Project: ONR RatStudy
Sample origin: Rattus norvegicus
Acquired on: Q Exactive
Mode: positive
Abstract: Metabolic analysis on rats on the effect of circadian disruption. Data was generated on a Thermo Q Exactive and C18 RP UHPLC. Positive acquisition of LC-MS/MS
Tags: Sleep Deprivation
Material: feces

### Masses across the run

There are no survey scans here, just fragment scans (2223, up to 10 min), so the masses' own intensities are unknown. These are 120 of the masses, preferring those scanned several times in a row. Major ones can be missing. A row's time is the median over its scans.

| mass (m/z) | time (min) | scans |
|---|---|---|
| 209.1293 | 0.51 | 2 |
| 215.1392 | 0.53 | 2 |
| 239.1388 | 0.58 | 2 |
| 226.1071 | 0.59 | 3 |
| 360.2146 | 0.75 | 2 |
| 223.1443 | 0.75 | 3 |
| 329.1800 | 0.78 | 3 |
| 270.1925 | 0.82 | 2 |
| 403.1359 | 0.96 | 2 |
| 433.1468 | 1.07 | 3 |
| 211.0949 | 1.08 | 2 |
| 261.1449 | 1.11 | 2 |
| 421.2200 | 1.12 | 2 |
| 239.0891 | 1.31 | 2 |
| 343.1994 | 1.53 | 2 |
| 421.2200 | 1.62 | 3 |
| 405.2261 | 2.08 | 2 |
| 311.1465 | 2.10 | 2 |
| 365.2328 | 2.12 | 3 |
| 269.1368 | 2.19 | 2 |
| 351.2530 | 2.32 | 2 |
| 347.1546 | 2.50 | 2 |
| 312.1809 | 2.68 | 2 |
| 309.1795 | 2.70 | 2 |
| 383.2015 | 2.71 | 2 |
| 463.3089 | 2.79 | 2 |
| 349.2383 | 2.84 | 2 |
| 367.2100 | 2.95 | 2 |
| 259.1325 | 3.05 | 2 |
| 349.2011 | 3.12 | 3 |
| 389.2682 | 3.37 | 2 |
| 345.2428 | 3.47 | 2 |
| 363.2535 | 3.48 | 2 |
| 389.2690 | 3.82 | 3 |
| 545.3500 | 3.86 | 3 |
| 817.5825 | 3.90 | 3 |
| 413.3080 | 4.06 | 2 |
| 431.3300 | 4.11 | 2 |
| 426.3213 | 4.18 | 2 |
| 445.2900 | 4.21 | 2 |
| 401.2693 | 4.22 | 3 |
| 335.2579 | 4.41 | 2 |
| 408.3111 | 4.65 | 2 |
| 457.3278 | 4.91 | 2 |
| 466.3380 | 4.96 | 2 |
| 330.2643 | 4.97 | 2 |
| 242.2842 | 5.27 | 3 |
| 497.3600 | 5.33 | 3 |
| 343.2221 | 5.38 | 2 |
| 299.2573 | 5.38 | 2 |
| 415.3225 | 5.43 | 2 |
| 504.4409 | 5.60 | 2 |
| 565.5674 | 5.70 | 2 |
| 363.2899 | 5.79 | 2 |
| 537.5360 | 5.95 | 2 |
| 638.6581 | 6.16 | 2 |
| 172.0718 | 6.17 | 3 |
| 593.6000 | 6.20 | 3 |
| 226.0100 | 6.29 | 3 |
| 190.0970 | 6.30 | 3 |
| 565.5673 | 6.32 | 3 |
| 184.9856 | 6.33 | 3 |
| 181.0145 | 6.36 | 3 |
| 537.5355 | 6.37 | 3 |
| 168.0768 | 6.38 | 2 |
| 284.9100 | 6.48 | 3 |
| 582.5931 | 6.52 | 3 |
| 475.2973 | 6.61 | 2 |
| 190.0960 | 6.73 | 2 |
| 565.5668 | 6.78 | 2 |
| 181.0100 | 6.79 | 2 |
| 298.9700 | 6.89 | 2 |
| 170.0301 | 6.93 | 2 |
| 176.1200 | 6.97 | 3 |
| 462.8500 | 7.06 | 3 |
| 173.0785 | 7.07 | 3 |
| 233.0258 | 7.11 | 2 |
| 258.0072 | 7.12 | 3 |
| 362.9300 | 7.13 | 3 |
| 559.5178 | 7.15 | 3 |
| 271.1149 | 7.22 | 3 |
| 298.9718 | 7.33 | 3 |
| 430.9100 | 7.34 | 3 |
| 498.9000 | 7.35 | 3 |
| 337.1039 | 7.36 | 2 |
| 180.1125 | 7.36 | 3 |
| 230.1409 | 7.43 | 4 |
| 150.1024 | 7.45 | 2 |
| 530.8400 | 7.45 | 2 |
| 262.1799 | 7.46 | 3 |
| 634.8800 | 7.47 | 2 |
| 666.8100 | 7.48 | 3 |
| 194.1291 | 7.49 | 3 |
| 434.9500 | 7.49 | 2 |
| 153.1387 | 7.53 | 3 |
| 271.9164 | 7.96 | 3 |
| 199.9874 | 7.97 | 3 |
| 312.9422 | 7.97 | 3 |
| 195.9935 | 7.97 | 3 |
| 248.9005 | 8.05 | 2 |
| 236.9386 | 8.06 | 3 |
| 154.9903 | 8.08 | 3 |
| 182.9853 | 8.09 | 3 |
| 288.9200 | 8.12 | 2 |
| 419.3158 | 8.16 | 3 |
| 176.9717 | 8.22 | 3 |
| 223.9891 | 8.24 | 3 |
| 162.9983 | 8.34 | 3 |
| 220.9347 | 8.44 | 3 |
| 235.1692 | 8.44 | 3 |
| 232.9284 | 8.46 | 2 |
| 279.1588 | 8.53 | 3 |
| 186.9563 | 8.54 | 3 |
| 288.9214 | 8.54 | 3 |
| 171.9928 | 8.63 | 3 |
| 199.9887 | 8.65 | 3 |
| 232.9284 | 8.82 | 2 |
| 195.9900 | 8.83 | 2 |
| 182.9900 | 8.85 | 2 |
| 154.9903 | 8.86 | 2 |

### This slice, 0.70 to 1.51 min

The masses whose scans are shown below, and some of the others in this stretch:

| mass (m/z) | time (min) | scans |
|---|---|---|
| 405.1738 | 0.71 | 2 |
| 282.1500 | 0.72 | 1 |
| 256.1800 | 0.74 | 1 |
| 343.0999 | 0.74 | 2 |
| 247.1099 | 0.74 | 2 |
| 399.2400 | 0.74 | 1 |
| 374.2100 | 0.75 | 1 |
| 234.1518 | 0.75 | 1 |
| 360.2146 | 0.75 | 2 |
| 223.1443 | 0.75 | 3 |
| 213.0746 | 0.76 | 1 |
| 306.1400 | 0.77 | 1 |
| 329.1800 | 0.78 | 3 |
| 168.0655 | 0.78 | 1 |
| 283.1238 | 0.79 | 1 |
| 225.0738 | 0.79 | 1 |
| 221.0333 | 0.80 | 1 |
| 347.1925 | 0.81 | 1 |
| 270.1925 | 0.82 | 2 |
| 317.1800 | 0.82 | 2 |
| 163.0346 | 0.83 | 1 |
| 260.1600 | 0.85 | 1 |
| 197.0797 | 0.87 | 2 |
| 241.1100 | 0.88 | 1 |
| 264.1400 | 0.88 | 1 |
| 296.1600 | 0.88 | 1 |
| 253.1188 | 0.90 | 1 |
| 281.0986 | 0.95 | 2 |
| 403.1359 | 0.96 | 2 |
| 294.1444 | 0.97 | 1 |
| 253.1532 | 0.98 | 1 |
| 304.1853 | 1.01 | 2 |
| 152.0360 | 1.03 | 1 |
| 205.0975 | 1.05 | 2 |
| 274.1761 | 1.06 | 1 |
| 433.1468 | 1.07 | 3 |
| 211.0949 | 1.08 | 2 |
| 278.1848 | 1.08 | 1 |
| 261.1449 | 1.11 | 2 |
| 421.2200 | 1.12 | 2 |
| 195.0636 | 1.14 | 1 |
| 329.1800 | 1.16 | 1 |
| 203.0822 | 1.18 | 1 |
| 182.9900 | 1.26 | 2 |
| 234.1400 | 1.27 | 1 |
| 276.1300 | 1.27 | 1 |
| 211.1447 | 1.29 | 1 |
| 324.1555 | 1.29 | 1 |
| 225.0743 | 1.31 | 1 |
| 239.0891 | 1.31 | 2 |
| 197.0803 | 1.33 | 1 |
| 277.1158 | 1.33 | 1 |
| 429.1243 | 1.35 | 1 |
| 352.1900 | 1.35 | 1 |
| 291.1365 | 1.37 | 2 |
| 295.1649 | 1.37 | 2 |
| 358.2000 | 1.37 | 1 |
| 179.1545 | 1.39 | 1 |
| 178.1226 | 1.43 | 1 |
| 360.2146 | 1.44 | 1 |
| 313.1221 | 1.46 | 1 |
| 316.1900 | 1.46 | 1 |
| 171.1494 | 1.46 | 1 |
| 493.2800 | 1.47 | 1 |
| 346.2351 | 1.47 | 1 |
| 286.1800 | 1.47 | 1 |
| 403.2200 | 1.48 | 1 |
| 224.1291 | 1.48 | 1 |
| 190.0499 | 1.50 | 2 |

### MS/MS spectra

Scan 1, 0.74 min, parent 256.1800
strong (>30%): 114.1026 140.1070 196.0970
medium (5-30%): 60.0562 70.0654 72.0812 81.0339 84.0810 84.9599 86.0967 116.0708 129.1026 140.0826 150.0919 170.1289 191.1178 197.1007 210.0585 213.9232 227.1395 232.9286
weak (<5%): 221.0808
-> Small ions: 86.0967 C5H12N+, 84.0810 C5H10N+, 72.0812 C4H10N+, 70.0654 C4H8N+.

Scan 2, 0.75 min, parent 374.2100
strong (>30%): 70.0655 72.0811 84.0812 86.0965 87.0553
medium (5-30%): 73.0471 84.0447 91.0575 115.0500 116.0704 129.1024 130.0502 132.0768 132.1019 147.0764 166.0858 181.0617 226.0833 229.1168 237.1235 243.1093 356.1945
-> Formula candidates: C17H32N3O4S+ 0.12. Small ions: 147.0764 C5H11N2O3+, 130.0502 C5H8NO3+, 116.0704 C5H10NO2+, 115.0500 C4H7N2O2+, 87.0553 C3H7N2O+, 86.0965 C5H12N+, 84.0812 C5H10N+, 84.0447 C4H6NO+, 72.0811 C4H10N+, 70.0655 C4H8N+.

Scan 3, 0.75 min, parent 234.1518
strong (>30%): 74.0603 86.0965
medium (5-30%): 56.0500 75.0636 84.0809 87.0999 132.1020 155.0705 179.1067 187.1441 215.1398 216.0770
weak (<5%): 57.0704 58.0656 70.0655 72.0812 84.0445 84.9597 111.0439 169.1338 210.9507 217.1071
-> Ion C10H21N2O4+, likely [M+H]+ of C10H20N2O4; structure open. Confidence 0.90. Likely class: Carboxylic acids and derivatives. What was isolated is the M+1 isotope of that ion.

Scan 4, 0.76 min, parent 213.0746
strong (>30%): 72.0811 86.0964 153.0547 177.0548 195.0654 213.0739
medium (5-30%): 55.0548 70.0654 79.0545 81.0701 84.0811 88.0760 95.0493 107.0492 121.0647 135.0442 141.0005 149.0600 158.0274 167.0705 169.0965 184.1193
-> Formula candidates: C9H10N4NaO+ 0.38. Precursor loses H2O to 195.0654, 2 H2O to 177.0548, C2H4O2 to 153.0547, CH2O2 + H2O to 149.0600. Small ions: 81.0701 C6H9+, 79.0545 C6H7+, 70.0654 C4H8N+, 55.0548 C4H7+.

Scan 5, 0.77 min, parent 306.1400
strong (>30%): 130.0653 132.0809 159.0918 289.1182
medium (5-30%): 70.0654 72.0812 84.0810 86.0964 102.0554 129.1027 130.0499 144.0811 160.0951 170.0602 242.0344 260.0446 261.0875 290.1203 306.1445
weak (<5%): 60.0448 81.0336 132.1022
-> Small ions: 159.0918 C10H11N2+, 102.0554 C4H8NO2+, 86.0964 C5H12N+, 84.0810 C5H10N+, 72.0812 C4H10N+, 70.0654 C4H8N+.

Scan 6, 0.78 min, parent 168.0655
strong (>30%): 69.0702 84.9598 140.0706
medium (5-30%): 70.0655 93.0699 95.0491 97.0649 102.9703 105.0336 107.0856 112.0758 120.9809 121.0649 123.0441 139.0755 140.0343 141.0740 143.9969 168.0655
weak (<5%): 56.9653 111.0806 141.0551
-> Tentative composition C8H10NO3+. Confidence 0.50.
Peak formulas, by exact mass: 69.0702: C5H9+ loss of C3HNO3; 70.0655: C4H8N+ loss of C4H2O3; 93.0699: C7H9+ loss of CHNO3; 95.0491: C6H7O+ loss of C2H3NO2; 97.0649: C6H9O+ loss of C2HNO2; 105.0336: C7H5O+ loss of CH5NO2; 112.0758: C6H10NO+ loss of C2O2; 123.0441: C7H7O2+ loss of CH3NO; 140.0343: C6H6NO3+ loss of C2H4; 140.0706: C7H10NO2+ loss of CO; 168.0655: C8H10NO3+ precursor

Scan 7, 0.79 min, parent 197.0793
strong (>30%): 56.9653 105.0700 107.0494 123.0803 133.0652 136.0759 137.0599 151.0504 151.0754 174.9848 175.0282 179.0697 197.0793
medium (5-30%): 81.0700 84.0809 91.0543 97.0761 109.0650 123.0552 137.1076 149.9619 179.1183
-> Precursor loses H2O to 179.0697. Small ions: 105.0700 C8H9+, 91.0543 C7H7+, 81.0700 C6H9+.

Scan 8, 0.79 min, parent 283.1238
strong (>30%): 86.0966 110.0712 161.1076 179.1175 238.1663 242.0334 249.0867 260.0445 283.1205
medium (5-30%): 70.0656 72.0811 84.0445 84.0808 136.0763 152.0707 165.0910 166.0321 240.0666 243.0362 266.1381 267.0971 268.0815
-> Small ions: 161.1076 C10H13N2+, 136.0763 C8H10NO+, 86.0966 C5H12N+, 84.0808 C5H10N+, 84.0445 C4H6NO+, 72.0811 C4H10N+, 70.0656 C4H8N+.

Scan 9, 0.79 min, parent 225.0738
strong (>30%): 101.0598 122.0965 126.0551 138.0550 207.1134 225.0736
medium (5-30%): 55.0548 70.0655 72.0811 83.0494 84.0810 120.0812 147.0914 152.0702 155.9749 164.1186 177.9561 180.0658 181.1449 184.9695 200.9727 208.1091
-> Small ions: 120.0812 C8H10N+, 72.0811 C4H10N+, 70.0655 C4H8N+, 55.0548 C4H7+.

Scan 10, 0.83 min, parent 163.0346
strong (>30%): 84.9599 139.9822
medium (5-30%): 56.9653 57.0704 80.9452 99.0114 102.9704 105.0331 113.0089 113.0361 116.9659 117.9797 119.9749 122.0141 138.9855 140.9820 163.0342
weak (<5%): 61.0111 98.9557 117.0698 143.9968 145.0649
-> Reads as inorganic or metal-containing ion. Confidence 0.80.

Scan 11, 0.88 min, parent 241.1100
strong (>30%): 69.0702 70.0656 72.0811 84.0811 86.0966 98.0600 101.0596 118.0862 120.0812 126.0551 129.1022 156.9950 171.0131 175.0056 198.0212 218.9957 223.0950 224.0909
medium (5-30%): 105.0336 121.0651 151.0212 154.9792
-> Small ions: 120.0812 C8H10N+, 86.0966 C5H12N+, 84.0811 C5H10N+, 72.0811 C4H10N+, 70.0656 C4H8N+, 69.0702 C5H9+.

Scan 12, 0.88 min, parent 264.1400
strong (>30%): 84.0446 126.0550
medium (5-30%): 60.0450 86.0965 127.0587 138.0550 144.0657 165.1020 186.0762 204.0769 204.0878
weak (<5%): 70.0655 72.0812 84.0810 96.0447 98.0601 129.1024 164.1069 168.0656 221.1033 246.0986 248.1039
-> Small ions: 86.0965 C5H12N+, 84.0446 C4H6NO+, 60.0450 C2H6NO+.

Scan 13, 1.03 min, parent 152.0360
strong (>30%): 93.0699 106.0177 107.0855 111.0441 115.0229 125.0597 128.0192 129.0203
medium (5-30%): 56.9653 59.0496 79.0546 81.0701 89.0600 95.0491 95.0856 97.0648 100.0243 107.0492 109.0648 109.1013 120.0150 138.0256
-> Small ions: 89.0600 C4H9O2+.

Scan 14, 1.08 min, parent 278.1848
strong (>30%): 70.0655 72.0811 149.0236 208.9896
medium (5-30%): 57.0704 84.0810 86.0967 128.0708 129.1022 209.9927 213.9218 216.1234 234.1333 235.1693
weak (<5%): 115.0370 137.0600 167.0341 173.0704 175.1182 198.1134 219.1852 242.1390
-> Small ions: 86.0967 C5H12N+, 84.0810 C5H10N+, 72.0811 C4H10N+, 70.0655 C4H8N+, 57.0704 C4H9+.

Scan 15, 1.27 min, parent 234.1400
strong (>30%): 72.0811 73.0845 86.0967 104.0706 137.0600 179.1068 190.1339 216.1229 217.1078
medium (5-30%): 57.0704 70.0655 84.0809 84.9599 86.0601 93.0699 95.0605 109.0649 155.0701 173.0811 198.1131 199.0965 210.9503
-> Unknown.

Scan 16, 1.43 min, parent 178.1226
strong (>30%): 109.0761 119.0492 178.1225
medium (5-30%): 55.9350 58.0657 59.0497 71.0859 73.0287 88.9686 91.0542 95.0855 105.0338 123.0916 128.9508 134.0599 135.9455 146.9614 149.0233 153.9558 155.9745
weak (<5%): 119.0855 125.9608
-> Ion C11H16NO+, likely [M+H]+ of C11H15NO; structure open.

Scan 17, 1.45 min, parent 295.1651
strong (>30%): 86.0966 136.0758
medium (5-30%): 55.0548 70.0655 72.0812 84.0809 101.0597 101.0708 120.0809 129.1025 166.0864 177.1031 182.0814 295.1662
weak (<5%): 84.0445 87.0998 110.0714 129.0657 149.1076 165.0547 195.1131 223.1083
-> Likely H-Tyr-Leu-OH, CC(C)CC(NC(=O)C(N)Cc1ccc(O)cc1)C(=O)O or a close isomer (C15H22N2O4, [M+H]+). Confidence 0.74.
Peak formulas, by exact mass: 55.0548: C4H7+; 70.0655: C4H8N+; 72.0812: C4H10N+; 84.0809: C5H10N+; 86.0966: C5H12N+; 101.0597: C5H9O2+; 101.0708: C4H9N2O+; 120.0809: C8H10N+; 129.1025: C6H13N2O+; 136.0758: C8H10NO+; 165.0547: C9H9O3+; 166.0864: C9H12NO2+; 177.1031: C10H13N2O+; 182.0814: C9H12NO3+; 195.1131: C10H15N2O2+; 223.1083: C11H15N2O3+ loss of C4H8O; 295.1662: C15H23N2O4+ precursor

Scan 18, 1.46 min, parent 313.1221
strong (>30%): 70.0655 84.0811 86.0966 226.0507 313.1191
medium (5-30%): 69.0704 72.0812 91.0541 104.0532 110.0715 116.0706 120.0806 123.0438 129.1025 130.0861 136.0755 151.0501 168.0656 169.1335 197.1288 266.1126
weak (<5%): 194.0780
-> Formula candidates: C14H21N2O4S+ 0.09. Small ions: 120.0806 C8H10N+, 116.0706 C5H10NO2+, 91.0541 C7H7+, 86.0966 C5H12N+, 84.0811 C5H10N+, 72.0812 C4H10N+, 70.0655 C4H8N+, 69.0704 C5H9+.

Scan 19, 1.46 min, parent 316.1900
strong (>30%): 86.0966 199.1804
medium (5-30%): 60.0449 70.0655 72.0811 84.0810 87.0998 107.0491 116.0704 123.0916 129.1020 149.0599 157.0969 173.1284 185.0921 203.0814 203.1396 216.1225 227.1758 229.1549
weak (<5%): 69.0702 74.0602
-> Small ions: 123.0916 C7H11N2+, 116.0704 C5H10NO2+, 86.0966 C5H12N+, 84.0810 C5H10N+, 72.0811 C4H10N+, 70.0655 C4H8N+, 60.0449 C2H6NO+.

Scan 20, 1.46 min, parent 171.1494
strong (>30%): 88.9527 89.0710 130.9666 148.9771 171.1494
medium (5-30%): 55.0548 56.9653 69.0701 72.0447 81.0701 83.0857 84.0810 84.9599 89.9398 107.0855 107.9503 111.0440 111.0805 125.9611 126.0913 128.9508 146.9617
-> Tentative composition C9H19N2O+. Much of the strong signal is not assigned to this ion.

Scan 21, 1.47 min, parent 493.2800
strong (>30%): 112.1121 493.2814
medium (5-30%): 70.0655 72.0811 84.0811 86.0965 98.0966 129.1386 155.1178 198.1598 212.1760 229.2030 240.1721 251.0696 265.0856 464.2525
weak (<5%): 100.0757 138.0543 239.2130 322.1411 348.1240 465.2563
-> [M+H]+ of C28H36N4O4; a weak lead is O=C1CC2NCCCNCCCCN(CCCN1)C(=O)C1c3c(cccc32)OC1c1ccc(O)cc1 or something close to it. Confidence 0.51.
Peak formulas, by exact mass: 70.0655: C4H8N+; 72.0811: C4H10N+; 84.0811: C5H10N+; 86.0965: C5H12N+; 98.0966: C6H12N+; 100.0757: C5H10NO+; 112.1121: C7H14N+; 129.1386: C7H17N2+; 138.0543: C7H8NO2+; 155.1178: C8H15N2O+; 198.1598: C10H20N3O+; 212.1760: C11H22N3O+; 229.2030: C11H25N4O+; 239.2130: C14H27N2O+; 251.0696: C16H11O3+; 265.0856: C17H13O3+; 322.1411: C18H18N4O2+•; 348.1240: C21H18NO4+; 464.2525: C27H34N3O4+ loss of CH3N; 493.2814: C28H37N4O4+ precursor

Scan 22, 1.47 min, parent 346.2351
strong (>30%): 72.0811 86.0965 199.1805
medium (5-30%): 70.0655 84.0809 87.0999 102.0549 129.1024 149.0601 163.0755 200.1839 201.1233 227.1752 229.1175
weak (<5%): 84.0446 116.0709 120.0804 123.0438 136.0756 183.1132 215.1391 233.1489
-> [M+H]+ of C16H31N3O5; a weak lead is Leu-Leu-Thr, CC(C)CC(N)C(=O)NC(CC(C)C)C(=O)NC(C(=O)O)C(C)O or something close to it. Confidence 0.50.
Peak formulas, by exact mass: 70.0655: C4H8N+; 72.0811: C4H10N+; 84.0446: C4H6NO+; 84.0809: C5H10N+; 86.0965: C5H12N+; 102.0549: C4H8NO2+; 116.0709: C5H10NO2+; 129.1024: C6H13N2O+; 149.0601: C9H9O2+; 163.0755: C10H11O2+; 199.1805: C11H23N2O+; 201.1233: C9H17N2O3+; 227.1752: C12H23N2O2+; 229.1175: C10H17N2O4+

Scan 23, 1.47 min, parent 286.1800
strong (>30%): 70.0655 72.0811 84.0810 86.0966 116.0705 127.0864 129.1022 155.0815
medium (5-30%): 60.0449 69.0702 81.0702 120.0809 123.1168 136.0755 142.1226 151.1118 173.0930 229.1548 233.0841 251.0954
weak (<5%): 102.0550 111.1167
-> Small ions: 123.1168 C9H15+, 120.0809 C8H10N+, 116.0705 C5H10NO2+, 86.0966 C5H12N+, 84.0810 C5H10N+, 81.0702 C6H9+, 72.0811 C4H10N+, 70.0655 C4H8N+, 69.0702 C5H9+, 60.0449 C2H6NO+.

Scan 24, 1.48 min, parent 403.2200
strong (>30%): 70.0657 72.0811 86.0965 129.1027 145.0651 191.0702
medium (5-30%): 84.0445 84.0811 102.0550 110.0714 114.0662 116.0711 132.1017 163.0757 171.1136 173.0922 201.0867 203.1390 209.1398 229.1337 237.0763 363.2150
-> Ion C17H31N4O7+, likely [M+H]+ of C17H30N4O7; structure open. This scan alone may not settle the call. Confidence 0.84.
Peak formulas, by exact mass: 70.0657: C4H8N+; 72.0811: C4H10N+; 84.0445: C4H6NO+; 84.0811: C5H10N+; 86.0965: C5H12N+; 102.0550: C4H8NO2+; 110.0714: C5H8N3+; 114.0662: C4H8N3O+; 116.0711: C5H10NO2+; 129.1027: C6H13N2O+; 132.1017: C6H14NO2+; 145.0651: C10H9O+; 163.0757: C10H11O2+; 171.1136: C8H15N2O2+; 173.0922: C7H13N2O3+; 191.0702: C11H11O3+; 201.0867: C8H13N2O4+; 203.1390: C9H19N2O3+; 229.1337: C14H17N2O+; 363.2150: C16H31N2O7+ loss of CN2

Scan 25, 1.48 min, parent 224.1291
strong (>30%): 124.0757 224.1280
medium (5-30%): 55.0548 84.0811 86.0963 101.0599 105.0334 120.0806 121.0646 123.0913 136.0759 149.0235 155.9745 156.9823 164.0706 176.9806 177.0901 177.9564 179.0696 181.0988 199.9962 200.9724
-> Tentative composition C12H18NO3+. This spectrum alone may not be enough to confirm it. Confidence 0.83.
Peak formulas, by exact mass: 55.0548: C4H7+; 84.0811: C5H10N+; 86.0963: C5H12N+; 101.0599: C5H9O2+; 105.0334: C7H5O+; 120.0806: C8H10N+; 121.0646: C8H9O+; 124.0757: C7H10NO+; 136.0759: C8H10NO+ loss of C4H8O2; 164.0706: C9H10NO2+ loss of C3H8O; 177.0901: C11H13O2+ loss of CH5NO; 179.0696: C10H11O3+ loss of C2H7N; 224.1280: C12H18NO3+ precursor

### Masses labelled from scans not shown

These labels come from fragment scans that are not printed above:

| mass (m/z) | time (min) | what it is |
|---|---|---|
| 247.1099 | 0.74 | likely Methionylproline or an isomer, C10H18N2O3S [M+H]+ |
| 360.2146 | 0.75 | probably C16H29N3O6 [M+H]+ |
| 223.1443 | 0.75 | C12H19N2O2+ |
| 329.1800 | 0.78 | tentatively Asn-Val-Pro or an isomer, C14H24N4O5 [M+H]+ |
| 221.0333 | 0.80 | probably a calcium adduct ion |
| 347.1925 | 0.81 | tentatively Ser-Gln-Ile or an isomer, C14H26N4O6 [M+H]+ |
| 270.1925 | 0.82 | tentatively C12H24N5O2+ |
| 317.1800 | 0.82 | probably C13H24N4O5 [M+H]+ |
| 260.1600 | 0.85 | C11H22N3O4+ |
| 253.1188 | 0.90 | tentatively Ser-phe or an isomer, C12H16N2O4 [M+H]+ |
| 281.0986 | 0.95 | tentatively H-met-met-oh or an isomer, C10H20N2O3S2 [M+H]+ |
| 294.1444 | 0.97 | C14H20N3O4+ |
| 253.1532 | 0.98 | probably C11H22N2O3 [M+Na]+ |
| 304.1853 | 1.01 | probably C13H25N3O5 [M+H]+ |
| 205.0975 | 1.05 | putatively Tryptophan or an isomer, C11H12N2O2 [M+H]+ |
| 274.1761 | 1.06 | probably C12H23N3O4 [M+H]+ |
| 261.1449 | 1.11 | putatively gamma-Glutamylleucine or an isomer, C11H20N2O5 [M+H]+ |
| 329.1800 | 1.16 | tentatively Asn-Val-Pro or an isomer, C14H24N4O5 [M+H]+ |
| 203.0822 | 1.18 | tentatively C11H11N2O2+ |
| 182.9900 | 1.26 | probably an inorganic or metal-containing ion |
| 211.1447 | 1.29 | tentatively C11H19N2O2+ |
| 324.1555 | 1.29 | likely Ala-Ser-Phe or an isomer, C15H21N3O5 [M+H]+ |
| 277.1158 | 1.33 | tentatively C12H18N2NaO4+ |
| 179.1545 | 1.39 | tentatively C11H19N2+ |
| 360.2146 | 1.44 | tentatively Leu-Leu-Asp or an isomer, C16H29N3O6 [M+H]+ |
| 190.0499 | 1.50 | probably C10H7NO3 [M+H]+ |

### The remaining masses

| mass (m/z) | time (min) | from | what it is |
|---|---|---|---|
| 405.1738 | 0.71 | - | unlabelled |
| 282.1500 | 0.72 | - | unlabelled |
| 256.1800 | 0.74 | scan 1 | unlabelled |
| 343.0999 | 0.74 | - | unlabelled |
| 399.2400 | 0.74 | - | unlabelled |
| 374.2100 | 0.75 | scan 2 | unlabelled |
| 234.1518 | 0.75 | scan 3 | perhaps an isotope peak of C10H21N2O4+ |
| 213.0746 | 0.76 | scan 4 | unlabelled |
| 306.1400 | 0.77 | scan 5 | unlabelled |
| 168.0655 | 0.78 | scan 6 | tentatively C8H10NO3+ |
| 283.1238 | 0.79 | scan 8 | unlabelled |
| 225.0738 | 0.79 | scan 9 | unlabelled |
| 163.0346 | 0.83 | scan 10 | probably an inorganic or metal-containing ion |
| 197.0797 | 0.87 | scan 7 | unlabelled |
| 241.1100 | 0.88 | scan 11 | unlabelled |
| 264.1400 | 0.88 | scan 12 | unlabelled |
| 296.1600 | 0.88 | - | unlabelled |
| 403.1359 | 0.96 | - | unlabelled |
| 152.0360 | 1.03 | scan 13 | unlabelled |
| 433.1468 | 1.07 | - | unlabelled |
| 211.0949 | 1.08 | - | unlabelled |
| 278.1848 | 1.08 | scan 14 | unlabelled |
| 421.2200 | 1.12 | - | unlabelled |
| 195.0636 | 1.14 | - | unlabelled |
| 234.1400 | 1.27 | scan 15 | unlabelled |
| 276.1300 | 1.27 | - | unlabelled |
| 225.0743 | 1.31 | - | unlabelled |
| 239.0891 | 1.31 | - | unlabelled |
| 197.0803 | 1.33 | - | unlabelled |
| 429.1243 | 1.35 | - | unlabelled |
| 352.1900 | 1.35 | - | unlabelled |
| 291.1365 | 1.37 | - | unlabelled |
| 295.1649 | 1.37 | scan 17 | likely H-Tyr-Leu-OH or an isomer, C15H22N2O4 [M+H]+ |
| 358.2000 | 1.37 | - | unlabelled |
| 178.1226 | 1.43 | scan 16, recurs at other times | probably C11H15NO [M+H]+ (perhaps background, or a peak's tail) |
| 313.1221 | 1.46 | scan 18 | unlabelled |
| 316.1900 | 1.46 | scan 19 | unlabelled |
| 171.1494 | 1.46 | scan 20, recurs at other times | tentatively C9H19N2O+ (the spectrum may be mixed) (perhaps background, or a peak's tail) |
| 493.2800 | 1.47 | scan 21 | tentatively O=C1CC2NCCCNCCCCN(CCCN1)C(=O)C1c3c(cccc32)OC1c1ccc(O)cc1 or an isomer, C28H36N4O4 [M+H]+ |
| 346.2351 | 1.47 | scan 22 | tentatively Leu-Leu-Thr or an isomer, C16H31N3O5 [M+H]+ |
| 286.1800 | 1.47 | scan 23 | unlabelled |
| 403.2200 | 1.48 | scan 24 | probably C17H30N4O7 [M+H]+ |
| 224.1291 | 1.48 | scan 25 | tentatively C12H18NO3+ |